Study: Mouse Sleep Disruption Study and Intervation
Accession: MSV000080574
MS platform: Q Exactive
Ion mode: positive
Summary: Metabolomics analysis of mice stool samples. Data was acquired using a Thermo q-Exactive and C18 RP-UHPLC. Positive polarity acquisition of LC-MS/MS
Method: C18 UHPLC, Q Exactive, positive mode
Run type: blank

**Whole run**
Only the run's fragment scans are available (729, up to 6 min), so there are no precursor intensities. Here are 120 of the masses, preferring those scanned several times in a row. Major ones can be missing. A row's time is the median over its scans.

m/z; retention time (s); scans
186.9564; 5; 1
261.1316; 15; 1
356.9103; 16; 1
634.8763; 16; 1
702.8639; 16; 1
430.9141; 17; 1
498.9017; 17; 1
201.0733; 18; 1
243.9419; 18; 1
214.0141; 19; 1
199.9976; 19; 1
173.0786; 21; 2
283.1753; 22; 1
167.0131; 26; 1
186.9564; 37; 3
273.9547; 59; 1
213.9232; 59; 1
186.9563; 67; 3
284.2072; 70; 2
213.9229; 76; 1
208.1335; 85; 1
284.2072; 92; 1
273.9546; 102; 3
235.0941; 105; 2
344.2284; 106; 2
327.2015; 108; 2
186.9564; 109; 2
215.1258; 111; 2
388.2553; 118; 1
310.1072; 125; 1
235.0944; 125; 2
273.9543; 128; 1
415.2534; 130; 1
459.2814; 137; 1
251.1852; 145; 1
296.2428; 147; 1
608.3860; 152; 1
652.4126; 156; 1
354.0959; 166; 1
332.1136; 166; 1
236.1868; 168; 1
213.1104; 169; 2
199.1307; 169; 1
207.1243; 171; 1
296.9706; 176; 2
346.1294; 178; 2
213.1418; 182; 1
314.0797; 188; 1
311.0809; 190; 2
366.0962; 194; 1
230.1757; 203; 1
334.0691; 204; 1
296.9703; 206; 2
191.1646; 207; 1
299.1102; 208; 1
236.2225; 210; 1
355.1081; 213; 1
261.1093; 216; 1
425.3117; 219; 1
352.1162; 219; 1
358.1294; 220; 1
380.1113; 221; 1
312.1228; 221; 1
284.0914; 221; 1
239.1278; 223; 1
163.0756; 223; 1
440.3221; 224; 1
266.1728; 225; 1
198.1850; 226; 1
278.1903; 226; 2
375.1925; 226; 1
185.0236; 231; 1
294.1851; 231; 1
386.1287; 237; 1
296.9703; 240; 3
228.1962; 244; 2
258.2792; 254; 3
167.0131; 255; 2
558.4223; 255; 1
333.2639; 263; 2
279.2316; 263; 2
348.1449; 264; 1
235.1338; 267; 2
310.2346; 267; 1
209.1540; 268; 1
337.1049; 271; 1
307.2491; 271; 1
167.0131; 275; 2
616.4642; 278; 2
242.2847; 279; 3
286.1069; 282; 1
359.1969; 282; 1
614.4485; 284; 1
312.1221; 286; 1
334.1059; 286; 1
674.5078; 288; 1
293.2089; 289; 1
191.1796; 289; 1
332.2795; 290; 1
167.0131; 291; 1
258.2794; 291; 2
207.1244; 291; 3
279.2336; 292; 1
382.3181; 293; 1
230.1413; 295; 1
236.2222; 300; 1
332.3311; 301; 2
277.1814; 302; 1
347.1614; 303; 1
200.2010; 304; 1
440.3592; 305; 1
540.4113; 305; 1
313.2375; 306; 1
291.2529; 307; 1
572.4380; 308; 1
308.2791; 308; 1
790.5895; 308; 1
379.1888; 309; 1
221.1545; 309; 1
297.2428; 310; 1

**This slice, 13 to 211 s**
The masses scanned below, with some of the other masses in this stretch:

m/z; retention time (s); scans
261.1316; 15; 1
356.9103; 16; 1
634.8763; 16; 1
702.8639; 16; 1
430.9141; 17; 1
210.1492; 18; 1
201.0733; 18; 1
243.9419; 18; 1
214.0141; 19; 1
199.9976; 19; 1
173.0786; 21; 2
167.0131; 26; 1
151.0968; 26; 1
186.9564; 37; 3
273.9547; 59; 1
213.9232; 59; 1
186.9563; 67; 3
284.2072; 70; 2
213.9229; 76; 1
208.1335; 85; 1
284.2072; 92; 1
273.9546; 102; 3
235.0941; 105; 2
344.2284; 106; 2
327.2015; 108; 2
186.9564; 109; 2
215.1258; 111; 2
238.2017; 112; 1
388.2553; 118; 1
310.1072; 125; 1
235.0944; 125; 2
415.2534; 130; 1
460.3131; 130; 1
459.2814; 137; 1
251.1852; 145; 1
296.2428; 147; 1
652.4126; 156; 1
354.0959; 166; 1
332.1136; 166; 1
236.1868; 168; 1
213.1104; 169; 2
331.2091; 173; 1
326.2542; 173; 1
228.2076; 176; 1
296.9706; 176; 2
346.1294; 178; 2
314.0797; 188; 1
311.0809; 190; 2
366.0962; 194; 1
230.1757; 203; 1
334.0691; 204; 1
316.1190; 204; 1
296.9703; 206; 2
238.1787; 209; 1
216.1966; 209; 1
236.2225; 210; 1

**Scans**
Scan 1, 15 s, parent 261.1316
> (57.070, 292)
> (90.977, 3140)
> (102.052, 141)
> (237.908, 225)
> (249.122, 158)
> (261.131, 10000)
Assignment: The ion is C10H22NaO6+. Another ion of the same compound would help confirm this.

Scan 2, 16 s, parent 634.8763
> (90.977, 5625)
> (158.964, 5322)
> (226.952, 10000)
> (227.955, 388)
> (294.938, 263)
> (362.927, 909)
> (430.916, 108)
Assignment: Likely salt cluster ion. (p = 0.80)

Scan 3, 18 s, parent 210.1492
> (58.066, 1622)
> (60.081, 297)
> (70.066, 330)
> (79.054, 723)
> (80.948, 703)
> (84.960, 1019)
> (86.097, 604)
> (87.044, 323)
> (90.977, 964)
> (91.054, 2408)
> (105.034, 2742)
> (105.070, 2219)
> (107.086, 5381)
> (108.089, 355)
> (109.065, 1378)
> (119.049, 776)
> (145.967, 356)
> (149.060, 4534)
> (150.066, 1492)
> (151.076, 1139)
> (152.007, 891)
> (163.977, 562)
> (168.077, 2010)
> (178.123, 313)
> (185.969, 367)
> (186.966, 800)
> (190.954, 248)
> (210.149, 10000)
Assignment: The ion is C12H20NO2+. A better scan would help confirm this. (p = 0.97).
Peak formulas, by exact mass:
- 58.066 C3H8N+
- 60.081 C3H10N+
- 70.066 C4H8N+
- 79.054 C6H7+
- 86.097 C5H12N+
- 87.044 C4H7O2+
- 91.054 C7H7+
- 105.034 C7H5O+
- 105.070 C8H9+
- 107.086 C8H11+
- 109.065 C7H9O+
- 151.076 C9H11O2+ (loss of C3H9N)
- 178.123 C11H16NO+ (loss of CH4O)
- 210.149 C12H20NO2+ (precursor)

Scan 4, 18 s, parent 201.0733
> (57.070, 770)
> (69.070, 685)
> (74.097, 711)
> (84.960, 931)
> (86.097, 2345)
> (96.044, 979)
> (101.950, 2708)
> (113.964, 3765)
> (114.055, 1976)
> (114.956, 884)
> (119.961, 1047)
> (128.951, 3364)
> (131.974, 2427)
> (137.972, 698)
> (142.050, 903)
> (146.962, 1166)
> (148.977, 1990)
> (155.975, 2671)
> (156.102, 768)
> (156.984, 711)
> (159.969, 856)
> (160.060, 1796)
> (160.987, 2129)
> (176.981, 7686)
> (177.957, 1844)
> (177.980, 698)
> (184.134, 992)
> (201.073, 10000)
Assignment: Low-mass fragments fit 142.050 C6H8NO3+, 69.070 C5H9+, 57.070 C4H9+.

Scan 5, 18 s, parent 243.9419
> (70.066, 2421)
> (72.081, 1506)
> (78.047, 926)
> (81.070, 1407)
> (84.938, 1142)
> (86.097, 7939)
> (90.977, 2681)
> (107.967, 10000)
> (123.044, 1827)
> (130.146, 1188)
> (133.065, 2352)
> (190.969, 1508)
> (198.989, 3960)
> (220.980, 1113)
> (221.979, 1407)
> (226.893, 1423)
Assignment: Unassigned.

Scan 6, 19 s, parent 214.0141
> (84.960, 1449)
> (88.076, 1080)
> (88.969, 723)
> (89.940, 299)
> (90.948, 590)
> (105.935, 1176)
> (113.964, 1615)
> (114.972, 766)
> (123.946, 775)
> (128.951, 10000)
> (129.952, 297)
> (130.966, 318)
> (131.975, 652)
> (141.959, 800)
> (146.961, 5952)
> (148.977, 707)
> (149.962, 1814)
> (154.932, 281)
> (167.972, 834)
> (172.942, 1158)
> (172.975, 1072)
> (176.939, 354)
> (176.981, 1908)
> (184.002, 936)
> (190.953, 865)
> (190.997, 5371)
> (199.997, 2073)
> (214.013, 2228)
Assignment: Likely inorganic or metal-containing ion. (p = 0.80)

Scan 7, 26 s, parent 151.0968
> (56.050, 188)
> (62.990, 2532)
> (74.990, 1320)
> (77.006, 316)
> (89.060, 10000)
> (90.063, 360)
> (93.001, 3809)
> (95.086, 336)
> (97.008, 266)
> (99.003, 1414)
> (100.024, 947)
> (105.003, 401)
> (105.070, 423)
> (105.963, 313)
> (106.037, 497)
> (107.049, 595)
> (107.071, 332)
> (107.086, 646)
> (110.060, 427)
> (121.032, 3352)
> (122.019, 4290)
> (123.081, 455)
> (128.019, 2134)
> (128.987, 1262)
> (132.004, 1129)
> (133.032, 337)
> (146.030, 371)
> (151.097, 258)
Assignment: Likely formula C6H14O4 ([M+H]+, ion C6H15O4+). Much of the strong signal is not assigned to this ion.

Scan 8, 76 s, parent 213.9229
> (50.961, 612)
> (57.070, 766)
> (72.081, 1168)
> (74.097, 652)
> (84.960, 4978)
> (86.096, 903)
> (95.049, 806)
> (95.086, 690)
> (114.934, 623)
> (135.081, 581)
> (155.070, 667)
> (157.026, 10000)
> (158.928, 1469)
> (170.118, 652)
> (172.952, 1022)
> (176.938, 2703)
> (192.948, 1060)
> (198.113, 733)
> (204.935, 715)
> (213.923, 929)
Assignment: Likely inorganic or metal-containing ion. (p = 0.80)

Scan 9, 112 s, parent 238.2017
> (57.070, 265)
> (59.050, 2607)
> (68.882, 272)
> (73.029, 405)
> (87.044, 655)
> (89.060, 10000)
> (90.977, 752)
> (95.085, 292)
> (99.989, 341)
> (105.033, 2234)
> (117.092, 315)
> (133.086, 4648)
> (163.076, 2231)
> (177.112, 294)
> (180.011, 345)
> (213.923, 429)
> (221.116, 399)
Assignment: Best ion formula, uncertain: C11H28NO4+. This spectrum alone may not be enough to confirm it. (p = 0.57).
Peak formulas, by exact mass:
- 59.050 C3H7O+
- 73.029 C3H5O2+
- 87.044 C4H7O2+
- 89.060 C4H9O2+

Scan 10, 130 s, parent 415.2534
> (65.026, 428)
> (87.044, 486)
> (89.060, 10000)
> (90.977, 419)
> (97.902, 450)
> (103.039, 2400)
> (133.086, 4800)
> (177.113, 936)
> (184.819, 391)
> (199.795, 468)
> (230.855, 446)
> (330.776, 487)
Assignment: Likely Nonaethylene glycol, OCCOCCOCCOCCOCCOCCOCCOCCOCCO or a close isomer (C18H38O10, [M+H]+). (p = 0.80). Class: Organooxygen compounds.
Possible structures for C18H38O10 [M+H]+ (probability):
- Nonaethylene glycol, OCCOCCOCCOCCOCCOCCOCCOCCOCCO (0.40)
- not listed (0.60)
Peak formulas, by exact mass:
- 87.044 C4H7O2+
- 89.060 C4H9O2+
- 103.039 C4H7O3+
- 133.086 C6H13O3+
- 177.113 C8H17O4+

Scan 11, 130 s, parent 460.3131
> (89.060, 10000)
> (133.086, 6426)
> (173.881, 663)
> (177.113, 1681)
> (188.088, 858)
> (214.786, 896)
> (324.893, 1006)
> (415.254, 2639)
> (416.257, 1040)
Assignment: Tentatively PEG-10EO, CCOCCOCCOCCOCCOCCOCCOCCOCCOCCO (C20H42O10, [M+NH4]+). (p = 0.53). Class: Organooxygen compounds.
Possible structures for C20H42O10 [M+NH4]+ (probability):
- PEG-10EO, CCOCCOCCOCCOCCOCCOCCOCCOCCOCCO (0.53)
- not listed (0.47)
Peak formulas, by exact mass:
- 89.060 C4H9O2+
- 133.086 C6H13O3+
- 177.113 C8H17O4+
- 415.254 C18H39O10+ (loss of C2H7N)

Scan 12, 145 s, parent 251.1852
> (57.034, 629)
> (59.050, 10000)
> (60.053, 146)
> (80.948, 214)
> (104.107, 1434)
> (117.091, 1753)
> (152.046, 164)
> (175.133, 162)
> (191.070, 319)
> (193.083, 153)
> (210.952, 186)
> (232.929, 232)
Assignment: Tentatively Tetrapropylene glycol, CC(O)COC(C)COC(C)COC(C)CO (C12H26O5, [M+H]+). (p = 0.52). Class: Organooxygen compounds.
Possible structures for C12H26O5 [M+H]+ (probability):
- Tetrapropylene glycol, CC(O)COC(C)COC(C)COC(C)CO (0.52)
- CC(O)COCC(C)OC(C)COCC(C)O (0.07)
- 1-[2-[2-(2-hydroxypropoxy)propoxy]propoxy]propan-2-ol, CC(O)COCC(C)OCC(C)OCC(C)O (0.06)
- 3-[3-[3-(3-hydroxypropoxy)propoxy]propoxy]propan-1-ol, OCCCOCCCOCCCOCCCO (0.04)
- not listed (0.31)
Peak formulas, by exact mass:
- 57.034 C3H5O+
- 59.050 C3H7O+
- 117.091 C6H13O2+

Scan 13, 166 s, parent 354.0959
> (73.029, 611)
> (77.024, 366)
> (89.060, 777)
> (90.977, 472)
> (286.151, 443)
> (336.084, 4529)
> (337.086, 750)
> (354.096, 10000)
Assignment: Likely formula C17H17NO6 ([M+Na]+, ion C17H17NNaO6+). (p = 0.78).
Peak formulas, by exact mass:
- 73.029 C3H5O2+
- 77.024 C2H5O3+
- 89.060 C4H9O2+
- 336.084 C17H15NNaO5+ (loss of H2O)
- 354.096 C17H17NNaO6+ (precursor)

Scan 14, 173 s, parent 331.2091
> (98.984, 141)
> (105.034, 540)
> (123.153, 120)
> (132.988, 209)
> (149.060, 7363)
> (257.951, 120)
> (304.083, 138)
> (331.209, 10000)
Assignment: The ion is C15H32NaO6+. Another ion of the same compound would help confirm this.

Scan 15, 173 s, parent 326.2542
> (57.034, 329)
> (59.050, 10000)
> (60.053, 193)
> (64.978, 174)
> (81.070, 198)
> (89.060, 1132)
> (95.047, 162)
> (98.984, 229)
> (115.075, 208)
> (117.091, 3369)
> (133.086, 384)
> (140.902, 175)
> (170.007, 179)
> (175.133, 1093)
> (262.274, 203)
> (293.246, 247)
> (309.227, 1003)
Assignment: Tentatively PPG (5), CC(O)COC(C)COC(C)COC(C)COC(C)CO (C15H32O6, [M+NH4]+). (p = 0.70). Class: Organooxygen compounds.
Possible structures for C15H32O6 [M+NH4]+ (probability):
- PPG (5), CC(O)COC(C)COC(C)COC(C)COC(C)CO (0.70)
- OCCCOCCCOCCCOCCCOCCCO (0.09)
- CC(O)COCC(C)OC(C)COCC(C)OC(C)CO (0.03)
- not listed (0.18)
Peak formulas, by exact mass:
- 59.050 C3H7O+
- 89.060 C4H9O2+
- 117.091 C6H13O2+
- 175.133 C9H19O3+
- 309.227 C15H33O6+ (loss of NH3)

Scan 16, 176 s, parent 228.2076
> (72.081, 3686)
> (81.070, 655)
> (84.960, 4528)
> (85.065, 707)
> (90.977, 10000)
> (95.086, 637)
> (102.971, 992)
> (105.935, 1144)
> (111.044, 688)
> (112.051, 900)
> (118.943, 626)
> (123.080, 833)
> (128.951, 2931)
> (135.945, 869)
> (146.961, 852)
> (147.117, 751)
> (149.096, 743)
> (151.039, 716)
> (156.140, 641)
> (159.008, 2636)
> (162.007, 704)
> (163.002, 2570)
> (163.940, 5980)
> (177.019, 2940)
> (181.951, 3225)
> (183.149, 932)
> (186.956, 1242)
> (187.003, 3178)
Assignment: Best ion formula, uncertain: C12H26N3O+. This spectrum alone may not be enough to confirm it. Much of the strong signal is not assigned to this ion.

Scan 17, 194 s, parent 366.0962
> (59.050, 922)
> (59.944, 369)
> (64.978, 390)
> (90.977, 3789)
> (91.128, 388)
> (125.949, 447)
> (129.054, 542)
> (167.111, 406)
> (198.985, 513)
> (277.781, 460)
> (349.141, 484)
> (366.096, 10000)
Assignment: Best ion formula, uncertain: C18H17NNaO6+. Another ion of the same compound would help confirm this.

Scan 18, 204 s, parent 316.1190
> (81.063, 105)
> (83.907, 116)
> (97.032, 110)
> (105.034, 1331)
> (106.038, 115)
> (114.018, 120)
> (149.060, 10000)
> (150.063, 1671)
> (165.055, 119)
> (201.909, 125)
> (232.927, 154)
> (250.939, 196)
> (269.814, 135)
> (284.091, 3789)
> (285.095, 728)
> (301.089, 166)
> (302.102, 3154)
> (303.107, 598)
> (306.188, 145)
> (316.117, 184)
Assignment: Likely formula C17H17NO5 ([M+H]+, ion C17H18NO5+). (p = 0.84).
Peak formulas, by exact mass:
- 105.034 C7H5O+
- 149.060 C9H9O2+
- 284.091 C16H14NO4+ (loss of CH4O)
- 302.102 C16H16NO5+ (loss of CH2)
- 316.117 C17H18NO5+ (precursor)

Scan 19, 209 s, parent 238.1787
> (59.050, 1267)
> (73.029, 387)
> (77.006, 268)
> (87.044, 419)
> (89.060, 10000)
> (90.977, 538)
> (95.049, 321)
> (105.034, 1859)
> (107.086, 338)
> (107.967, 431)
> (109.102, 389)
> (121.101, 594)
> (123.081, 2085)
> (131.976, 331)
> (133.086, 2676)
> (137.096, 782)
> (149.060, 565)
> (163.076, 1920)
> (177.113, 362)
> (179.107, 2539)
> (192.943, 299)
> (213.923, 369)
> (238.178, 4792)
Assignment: Best ion formula, uncertain: C12H25NNaO2+. Another ion of the same compound would help confirm this. (p = 0.81).
Peak formulas, by exact mass:
- 59.050 C3H7O+
- 87.044 C4H7O2+
- 121.101 C9H13+
- 123.081 C8H11O+
- 137.096 C9H13O+
- 238.178 C12H25NNaO2+ (precursor)

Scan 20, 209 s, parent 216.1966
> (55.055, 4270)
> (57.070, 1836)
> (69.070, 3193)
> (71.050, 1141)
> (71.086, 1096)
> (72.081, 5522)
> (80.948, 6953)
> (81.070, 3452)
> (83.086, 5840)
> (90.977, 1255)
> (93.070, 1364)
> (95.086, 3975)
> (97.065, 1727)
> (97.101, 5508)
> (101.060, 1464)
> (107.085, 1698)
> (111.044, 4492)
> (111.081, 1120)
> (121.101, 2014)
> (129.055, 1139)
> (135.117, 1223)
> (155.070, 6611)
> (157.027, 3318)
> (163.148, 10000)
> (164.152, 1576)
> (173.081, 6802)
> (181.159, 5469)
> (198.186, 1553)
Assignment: Best ion formula, uncertain: C12H26NO2+. (p = 0.85).
Peak formulas, by exact mass:
- 55.055 C4H7+
- 57.070 C4H9+
- 69.070 C5H9+
- 71.050 C4H7O+
- 71.086 C5H11+
- 81.070 C6H9+
- 83.086 C6H11+
- 93.070 C7H9+
- 95.086 C7H11+
- 97.065 C6H9O+
- 97.101 C7H13+
- 101.060 C5H9O2+
- 107.085 C8H11+
- 111.081 C7H11O+
- 121.101 C9H13+
- 135.117 C10H15+
- 163.148 C12H19+ (loss of 2 H2O + NH3)
- 181.159 C12H21O+ (loss of H2O + NH3)
- 198.186 C12H24NO+ (loss of H2O)

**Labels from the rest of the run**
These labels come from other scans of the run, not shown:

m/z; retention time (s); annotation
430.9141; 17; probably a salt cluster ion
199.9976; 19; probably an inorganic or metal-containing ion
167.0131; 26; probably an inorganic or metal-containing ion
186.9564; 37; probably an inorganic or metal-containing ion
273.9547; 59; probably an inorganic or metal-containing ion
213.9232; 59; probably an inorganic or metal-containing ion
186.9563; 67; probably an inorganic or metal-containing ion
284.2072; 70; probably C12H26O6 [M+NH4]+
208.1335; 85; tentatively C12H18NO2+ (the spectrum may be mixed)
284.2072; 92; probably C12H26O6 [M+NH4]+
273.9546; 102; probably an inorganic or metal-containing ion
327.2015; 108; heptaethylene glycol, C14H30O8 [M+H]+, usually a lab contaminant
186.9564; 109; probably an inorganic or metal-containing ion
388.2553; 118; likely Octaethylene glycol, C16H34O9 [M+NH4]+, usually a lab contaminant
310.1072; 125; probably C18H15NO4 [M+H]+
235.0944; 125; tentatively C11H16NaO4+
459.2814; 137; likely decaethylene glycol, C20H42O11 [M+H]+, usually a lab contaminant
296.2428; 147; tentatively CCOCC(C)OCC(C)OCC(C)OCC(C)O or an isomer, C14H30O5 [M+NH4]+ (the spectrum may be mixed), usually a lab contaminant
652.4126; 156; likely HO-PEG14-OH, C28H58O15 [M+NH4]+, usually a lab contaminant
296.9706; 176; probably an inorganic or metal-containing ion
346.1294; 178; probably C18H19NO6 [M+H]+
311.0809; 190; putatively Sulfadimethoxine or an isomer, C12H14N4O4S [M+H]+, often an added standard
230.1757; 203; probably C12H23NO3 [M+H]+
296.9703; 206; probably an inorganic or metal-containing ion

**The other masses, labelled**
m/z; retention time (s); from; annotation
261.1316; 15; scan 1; probably C10H22NaO6+
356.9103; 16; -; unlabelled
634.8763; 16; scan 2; probably a salt cluster ion
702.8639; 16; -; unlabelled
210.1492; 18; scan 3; probably C12H20NO2+
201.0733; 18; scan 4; unlabelled
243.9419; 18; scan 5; unlabelled
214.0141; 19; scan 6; probably an inorganic or metal-containing ion
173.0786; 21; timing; probably [M+Na]+ of the molecule that gives 151.0968 (C6H14O4)
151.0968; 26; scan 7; probably C6H14O4 [M+H]+ (the spectrum may be mixed)
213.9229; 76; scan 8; probably an inorganic or metal-containing ion
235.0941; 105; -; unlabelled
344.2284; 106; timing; probably [M+NH4]+ of the molecule that gives 327.2015 (heptaethylene glycol), usually a lab contaminant
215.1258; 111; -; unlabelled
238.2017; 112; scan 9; tentatively C11H28NO4+
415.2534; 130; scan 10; likely Nonaethylene glycol or an isomer, C18H38O10 [M+H]+, usually a lab contaminant
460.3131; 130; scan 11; tentatively PEG-10EO, C20H42O10 [M+NH4]+, usually a lab contaminant
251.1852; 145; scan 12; tentatively Tetrapropylene glycol, C12H26O5 [M+H]+, usually a lab contaminant
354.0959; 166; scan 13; probably C17H17NO6 [M+Na]+
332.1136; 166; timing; probably [M+H]+ of the molecule that gives 354.0959 (C17H17NO6)
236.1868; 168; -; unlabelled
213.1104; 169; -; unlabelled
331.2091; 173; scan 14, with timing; probably [M+Na]+ of the molecule that gives 326.2542 (tentatively PPG (5)), usually a lab contaminant
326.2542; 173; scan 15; tentatively PPG (5), C15H32O6 [M+NH4]+, usually a lab contaminant
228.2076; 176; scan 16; tentatively C12H26N3O+ (the spectrum may be mixed)
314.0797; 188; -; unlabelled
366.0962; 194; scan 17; tentatively C18H17NNaO6+
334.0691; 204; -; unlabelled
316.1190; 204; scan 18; probably C17H17NO5 [M+H]+
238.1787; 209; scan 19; tentatively C12H25NNaO2+
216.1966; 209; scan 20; tentatively C12H26NO2+
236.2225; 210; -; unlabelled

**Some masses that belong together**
- At 26 s, 2 masses probably come from one molecule, C6H14O4: 151.0968 [M+H]+ and 173.0786 [M+Na]+.
- At 108 s, 2 masses probably come from one molecule, heptaethylene glycol (C14H30O8), usually a lab contaminant: 327.2015 [M+H]+ and 344.2284 [M+NH4]+.
- At 166 s, 2 masses probably come from one molecule, C17H17NO6: 354.0959 [M+Na]+ and 332.1136 [M+H]+.
- At 173 s, 2 masses probably come from one molecule, tentatively PPG (5) (C15H32O6), usually a lab contaminant: 326.2542 [M+NH4]+ and 331.2091 [M+Na]+.